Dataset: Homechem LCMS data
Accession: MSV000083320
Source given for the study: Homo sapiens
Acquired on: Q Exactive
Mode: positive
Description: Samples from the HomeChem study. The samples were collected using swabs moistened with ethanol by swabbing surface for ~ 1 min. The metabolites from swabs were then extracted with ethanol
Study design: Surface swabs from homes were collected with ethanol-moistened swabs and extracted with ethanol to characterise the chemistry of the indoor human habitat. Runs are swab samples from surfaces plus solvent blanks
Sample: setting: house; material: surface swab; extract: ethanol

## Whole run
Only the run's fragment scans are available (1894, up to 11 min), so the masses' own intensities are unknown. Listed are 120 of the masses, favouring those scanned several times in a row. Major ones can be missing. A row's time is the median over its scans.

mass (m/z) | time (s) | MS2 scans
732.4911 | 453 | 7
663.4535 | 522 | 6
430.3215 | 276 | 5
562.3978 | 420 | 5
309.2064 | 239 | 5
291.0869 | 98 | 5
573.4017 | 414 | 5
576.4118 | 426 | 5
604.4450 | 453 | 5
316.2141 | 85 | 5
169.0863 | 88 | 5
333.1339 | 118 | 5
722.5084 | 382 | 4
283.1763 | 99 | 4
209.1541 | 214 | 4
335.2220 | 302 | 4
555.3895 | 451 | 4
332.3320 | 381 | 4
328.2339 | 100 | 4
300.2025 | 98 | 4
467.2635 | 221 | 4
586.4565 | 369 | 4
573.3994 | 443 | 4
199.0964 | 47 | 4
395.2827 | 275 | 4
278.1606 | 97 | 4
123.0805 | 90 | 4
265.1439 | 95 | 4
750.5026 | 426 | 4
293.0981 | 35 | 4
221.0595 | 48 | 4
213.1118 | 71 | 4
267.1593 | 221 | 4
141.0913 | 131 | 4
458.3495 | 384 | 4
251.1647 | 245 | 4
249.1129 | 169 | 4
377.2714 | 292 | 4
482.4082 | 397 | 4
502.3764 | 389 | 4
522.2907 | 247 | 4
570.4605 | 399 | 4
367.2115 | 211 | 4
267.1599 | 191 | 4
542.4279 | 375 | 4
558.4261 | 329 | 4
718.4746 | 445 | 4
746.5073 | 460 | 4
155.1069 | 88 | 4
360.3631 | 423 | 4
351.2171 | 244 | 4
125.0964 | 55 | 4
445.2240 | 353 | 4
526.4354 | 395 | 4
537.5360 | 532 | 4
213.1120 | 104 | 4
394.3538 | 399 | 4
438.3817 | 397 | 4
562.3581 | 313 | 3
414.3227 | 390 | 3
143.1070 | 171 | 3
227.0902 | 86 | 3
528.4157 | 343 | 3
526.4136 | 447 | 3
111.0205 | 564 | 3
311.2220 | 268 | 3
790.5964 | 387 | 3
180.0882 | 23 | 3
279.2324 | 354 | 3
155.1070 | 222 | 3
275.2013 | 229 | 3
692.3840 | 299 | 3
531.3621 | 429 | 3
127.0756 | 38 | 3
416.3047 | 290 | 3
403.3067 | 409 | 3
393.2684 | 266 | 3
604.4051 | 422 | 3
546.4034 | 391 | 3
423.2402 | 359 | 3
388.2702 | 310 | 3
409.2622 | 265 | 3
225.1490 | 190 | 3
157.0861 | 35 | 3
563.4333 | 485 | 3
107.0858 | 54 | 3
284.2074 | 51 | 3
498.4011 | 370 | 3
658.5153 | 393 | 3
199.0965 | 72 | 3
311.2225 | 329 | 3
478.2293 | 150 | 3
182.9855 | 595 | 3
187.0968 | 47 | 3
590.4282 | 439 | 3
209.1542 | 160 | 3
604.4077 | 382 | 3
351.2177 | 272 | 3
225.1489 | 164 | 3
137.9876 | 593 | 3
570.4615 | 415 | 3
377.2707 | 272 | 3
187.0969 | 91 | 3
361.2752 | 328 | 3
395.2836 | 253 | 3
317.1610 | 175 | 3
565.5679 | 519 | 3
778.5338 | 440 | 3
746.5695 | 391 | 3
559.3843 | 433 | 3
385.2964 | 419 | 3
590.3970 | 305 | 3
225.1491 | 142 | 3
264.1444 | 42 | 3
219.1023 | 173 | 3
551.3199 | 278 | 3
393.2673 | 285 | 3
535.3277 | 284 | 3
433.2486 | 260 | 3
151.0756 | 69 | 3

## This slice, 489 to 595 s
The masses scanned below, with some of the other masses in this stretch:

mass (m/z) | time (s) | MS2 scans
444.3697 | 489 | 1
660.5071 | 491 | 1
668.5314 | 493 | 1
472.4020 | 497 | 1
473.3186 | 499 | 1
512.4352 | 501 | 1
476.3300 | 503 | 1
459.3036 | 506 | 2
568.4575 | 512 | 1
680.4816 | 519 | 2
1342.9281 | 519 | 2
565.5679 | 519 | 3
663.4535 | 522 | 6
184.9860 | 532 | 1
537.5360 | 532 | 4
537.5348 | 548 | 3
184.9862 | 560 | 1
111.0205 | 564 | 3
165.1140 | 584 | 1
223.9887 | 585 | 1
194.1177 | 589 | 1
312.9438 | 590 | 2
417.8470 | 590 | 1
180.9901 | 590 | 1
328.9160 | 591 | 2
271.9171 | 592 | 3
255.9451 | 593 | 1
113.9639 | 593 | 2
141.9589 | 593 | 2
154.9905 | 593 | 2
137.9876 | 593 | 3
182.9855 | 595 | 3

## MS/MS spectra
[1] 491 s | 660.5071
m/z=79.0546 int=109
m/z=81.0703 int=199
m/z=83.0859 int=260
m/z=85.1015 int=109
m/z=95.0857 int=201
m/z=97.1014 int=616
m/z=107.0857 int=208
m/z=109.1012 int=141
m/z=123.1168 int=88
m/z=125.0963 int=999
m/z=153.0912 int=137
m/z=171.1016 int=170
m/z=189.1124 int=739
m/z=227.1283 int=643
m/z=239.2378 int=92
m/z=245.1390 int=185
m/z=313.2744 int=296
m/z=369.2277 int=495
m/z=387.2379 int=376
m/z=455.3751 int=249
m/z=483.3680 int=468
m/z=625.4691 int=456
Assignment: Losses from the precursor: H2O + NH3 to 625.4691. Best ion formula, uncertain: C36H70NO9+.

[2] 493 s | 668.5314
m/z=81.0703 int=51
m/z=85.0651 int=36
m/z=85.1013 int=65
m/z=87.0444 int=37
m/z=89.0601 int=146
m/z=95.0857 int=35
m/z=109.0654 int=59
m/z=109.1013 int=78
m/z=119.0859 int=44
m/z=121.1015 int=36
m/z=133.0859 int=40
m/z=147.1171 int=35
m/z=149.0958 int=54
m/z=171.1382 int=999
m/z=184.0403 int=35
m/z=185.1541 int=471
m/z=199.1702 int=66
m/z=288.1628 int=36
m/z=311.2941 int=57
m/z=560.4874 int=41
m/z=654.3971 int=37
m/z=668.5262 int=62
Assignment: Likely formula C35H70O10 ([M+NH4]+, ion C35H74NO10+). This scan alone may not settle the call.
Possible structures for C35H70O10 [M+NH4]+ (probability): C=CCOCCOCCOCCOCCOCCOCCOCCOCCOCCOCCCCCCCCCCCCCC (in silico): 13%; something else: 87%

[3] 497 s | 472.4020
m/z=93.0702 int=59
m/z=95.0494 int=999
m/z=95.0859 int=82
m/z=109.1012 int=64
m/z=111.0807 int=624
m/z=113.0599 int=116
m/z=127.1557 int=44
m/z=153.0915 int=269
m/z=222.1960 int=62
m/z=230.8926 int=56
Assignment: Low-mass fragments fit 113.0599 C6H9O2+, 111.0807 C7H11O+, 109.1012 C8H13+, 95.0859 C7H11+, 95.0494 C6H7O+. Tentative formulas, best first: C27H54NO5+, score 0.60.

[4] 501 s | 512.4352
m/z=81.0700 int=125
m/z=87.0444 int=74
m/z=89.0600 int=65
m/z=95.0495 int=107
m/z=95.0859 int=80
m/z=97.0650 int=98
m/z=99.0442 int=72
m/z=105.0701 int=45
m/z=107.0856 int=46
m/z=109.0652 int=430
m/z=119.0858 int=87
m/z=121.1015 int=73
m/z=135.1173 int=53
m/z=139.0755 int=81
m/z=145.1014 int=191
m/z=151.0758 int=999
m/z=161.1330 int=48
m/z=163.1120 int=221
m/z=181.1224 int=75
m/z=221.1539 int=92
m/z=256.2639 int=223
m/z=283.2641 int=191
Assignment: Low-mass fragments fit 163.1120 C11H15O+, 145.1014 C11H13+, 109.0652 C7H9O+, 95.0495 C6H7O+, 81.0700 C6H9+.

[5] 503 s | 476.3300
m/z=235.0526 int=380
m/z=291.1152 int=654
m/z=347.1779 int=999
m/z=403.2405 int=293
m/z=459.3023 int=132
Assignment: Losses from the precursor: NH3 to 459.3023. [M+NH4]+ of C28H43O3P; best candidate, uncertain: bis(2,4-ditert-butylphenyl) hydrogen phosphite, CC(C)(C)c1ccc(OP(O)Oc2ccc(C(C)(C)C)cc2C(C)(C)C)c(C(C)(C)C)c1. Class: Benzene and substituted derivatives.
Possible structures for C28H43O3P [M+NH4]+ (probability): bis(2,4-ditert-butylphenyl) hydrogen phosphite, CC(C)(C)c1ccc(OP(O)Oc2ccc(C(C)(C)C)cc2C(C)(C)C)c(C(C)(C)C)c1: 57%; something else: 43%

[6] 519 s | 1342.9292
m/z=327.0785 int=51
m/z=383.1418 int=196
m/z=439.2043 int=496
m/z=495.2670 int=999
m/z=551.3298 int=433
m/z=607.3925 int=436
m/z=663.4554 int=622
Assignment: [2M+NH4]+ of C42H63O4P; best candidate, uncertain: Tris(2,4-di-tert-butylphenyl)phosphate, CC(C)(C)c1ccc(OP(=O)(Oc2ccc(C(C)(C)C)cc2C(C)(C)C)Oc2ccc(C(C)(C)C)cc2C(C)(C)C)c(C(C)(C)C)c1. This ion alone may not settle the call.

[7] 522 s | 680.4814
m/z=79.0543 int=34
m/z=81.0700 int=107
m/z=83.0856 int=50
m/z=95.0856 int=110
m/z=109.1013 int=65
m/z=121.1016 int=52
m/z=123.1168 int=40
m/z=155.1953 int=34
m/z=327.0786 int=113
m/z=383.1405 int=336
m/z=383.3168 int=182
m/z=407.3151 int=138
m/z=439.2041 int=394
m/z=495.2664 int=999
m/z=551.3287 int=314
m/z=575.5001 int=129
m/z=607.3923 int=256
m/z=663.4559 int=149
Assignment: Appears at about the same time as scan 6, and the two masses fit one molecule, C42H63O4P, as [2M+NH4]+ there and [M+NH4]+ here. Losses from the precursor: NH3 to 663.4559. [M+NH4]+ of C42H63O4P; best candidate, uncertain: Tris(2,4-di-tert-butylphenyl)phosphate, CC(C)(C)c1ccc(OP(=O)(Oc2ccc(C(C)(C)C)cc2C(C)(C)C)Oc2ccc(C(C)(C)C)cc2C(C)(C)C)c(C(C)(C)C)c1.
Possible structures for C42H63O4P [M+NH4]+ (probability): Tris(2,4-di-tert-butylphenyl)phosphate, CC(C)(C)c1ccc(OP(=O)(Oc2ccc(C(C)(C)C)cc2C(C)(C)C)Oc2ccc(C(C)(C)C)cc2C(C)(C)C)c(C(C)(C)C)c1: 64%; something else: 36%

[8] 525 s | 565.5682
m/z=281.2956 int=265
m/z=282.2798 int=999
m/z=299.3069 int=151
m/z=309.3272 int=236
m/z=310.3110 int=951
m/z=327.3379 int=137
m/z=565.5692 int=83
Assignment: Likely N-[2-(hexadecanoylamino)ethyl]octadecanamide, CCCCCCCCCCCCCCCCCC(=O)NCCNC(=O)CCCCCCCCCCCCCCC or a close isomer (C36H72N2O2, [M+H]+). Class: Fatty Acyls.

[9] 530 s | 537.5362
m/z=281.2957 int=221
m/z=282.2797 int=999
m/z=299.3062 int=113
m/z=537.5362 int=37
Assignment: Likely N-[2-(hexadecanoylamino)ethyl]hexadecanamide, CCCCCCCCCCCCCCCC(=O)NCCNC(=O)CCCCCCCCCCCCCCC or a close isomer (C34H68N2O2, [M+H]+). Class: Fatty Acyls.

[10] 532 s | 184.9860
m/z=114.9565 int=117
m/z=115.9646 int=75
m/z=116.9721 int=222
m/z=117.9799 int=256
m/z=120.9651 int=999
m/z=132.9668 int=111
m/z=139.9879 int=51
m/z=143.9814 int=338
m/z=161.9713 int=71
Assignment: Likely inorganic or metal-containing ion.

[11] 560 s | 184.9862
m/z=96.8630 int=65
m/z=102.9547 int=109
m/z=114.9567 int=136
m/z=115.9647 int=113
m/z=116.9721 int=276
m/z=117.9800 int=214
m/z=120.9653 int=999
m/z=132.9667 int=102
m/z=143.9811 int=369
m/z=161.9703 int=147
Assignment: Likely inorganic or metal-containing ion. This scan alone may not settle the call.

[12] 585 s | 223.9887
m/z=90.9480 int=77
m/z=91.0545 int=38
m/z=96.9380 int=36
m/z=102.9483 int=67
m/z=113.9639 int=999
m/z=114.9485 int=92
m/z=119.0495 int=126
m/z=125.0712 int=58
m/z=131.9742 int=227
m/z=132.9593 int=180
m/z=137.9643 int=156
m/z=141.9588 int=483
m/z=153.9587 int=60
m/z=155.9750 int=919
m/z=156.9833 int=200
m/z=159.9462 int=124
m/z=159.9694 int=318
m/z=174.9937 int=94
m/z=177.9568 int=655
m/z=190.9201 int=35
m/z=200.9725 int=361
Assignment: Likely inorganic or metal-containing ion.

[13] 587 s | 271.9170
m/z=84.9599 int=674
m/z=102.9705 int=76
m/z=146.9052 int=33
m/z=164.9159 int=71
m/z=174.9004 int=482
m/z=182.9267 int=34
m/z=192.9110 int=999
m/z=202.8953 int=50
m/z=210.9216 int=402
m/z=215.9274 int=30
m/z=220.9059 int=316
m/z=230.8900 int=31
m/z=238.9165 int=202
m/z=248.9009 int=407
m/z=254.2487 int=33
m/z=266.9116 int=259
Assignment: Likely inorganic or metal-containing ion.

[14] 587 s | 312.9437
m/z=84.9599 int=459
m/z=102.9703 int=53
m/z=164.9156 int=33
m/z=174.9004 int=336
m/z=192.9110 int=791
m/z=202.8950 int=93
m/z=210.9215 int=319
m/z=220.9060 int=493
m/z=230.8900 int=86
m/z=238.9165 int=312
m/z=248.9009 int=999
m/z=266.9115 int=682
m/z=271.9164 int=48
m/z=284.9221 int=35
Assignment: Likely inorganic or metal-containing ion.

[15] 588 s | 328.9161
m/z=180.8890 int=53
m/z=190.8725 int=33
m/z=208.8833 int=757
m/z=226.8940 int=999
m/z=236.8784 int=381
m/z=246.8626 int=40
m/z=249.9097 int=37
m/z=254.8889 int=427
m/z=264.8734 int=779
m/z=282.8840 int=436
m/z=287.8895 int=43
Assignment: Likely inorganic or metal-containing ion.

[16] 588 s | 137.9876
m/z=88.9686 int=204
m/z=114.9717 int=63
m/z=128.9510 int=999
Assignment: Likely inorganic or metal-containing ion.

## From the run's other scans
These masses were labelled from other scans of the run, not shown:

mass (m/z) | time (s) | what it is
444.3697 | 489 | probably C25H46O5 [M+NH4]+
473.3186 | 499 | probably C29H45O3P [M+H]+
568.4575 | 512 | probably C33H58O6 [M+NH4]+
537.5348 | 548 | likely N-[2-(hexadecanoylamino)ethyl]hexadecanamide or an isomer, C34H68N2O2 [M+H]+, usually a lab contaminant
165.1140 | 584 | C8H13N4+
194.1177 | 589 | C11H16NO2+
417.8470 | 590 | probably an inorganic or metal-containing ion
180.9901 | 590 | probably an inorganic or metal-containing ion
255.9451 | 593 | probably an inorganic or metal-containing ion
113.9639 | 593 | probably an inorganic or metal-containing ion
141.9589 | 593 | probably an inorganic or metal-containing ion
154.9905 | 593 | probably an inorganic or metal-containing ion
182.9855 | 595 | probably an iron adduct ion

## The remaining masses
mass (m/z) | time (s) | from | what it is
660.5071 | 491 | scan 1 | tentatively C36H70NO9+
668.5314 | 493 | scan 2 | probably C35H70O10 [M+NH4]+
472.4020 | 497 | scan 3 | unlabelled
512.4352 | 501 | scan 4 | unlabelled
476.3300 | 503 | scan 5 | tentatively bis(2,4-ditert-butylphenyl) hydrogen phosphite, C28H43O3P [M+NH4]+, usually a lab contaminant
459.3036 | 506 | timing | probably [M+H]+ of the molecule that gives 476.3300 (C28H43O3P), usually a lab contaminant
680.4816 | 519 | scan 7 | tentatively Tris(2,4-di-tert-butylphenyl)phosphate, C42H63O4P [M+NH4]+, usually a lab contaminant
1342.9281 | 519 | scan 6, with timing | probably [2M+NH4]+ of the molecule that gives 680.4816 (tentatively Tris(2,4-di-tert-butylphenyl)phosphate), usually a lab contaminant
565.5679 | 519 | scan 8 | likely N-[2-(hexadecanoylamino)ethyl]octadecanamide or an isomer, C36H72N2O2 [M+H]+, usually a lab contaminant
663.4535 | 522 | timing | probably [M+H]+ of the molecule that gives 680.4816 (tentatively Tris(2,4-di-tert-butylphenyl)phosphate), usually a lab contaminant
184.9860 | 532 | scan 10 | probably an inorganic or metal-containing ion
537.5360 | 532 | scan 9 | likely N-[2-(hexadecanoylamino)ethyl]hexadecanamide or an isomer, C34H68N2O2 [M+H]+, usually a lab contaminant
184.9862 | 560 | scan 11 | probably an inorganic or metal-containing ion
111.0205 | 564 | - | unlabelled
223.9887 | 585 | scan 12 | probably an inorganic or metal-containing ion
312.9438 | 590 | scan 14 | probably an inorganic or metal-containing ion
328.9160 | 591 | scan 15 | probably an inorganic or metal-containing ion
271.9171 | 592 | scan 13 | probably an inorganic or metal-containing ion
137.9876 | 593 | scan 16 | probably an inorganic or metal-containing ion

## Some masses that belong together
- At 503 s, 2 masses probably come from one molecule, tentatively bis(2,4-ditert-butylphenyl) hydrogen phosphite (C28H43O3P), usually a lab contaminant: 476.3300 [M+NH4]+ and 459.3036 [M+H]+.
- At 519 s, 3 masses probably come from one molecule, tentatively Tris(2,4-di-tert-butylphenyl)phosphate (C42H63O4P), usually a lab contaminant: 680.4816 [M+NH4]+, 663.4535 [M+H]+ and 1342.9281 [2M+NH4]+.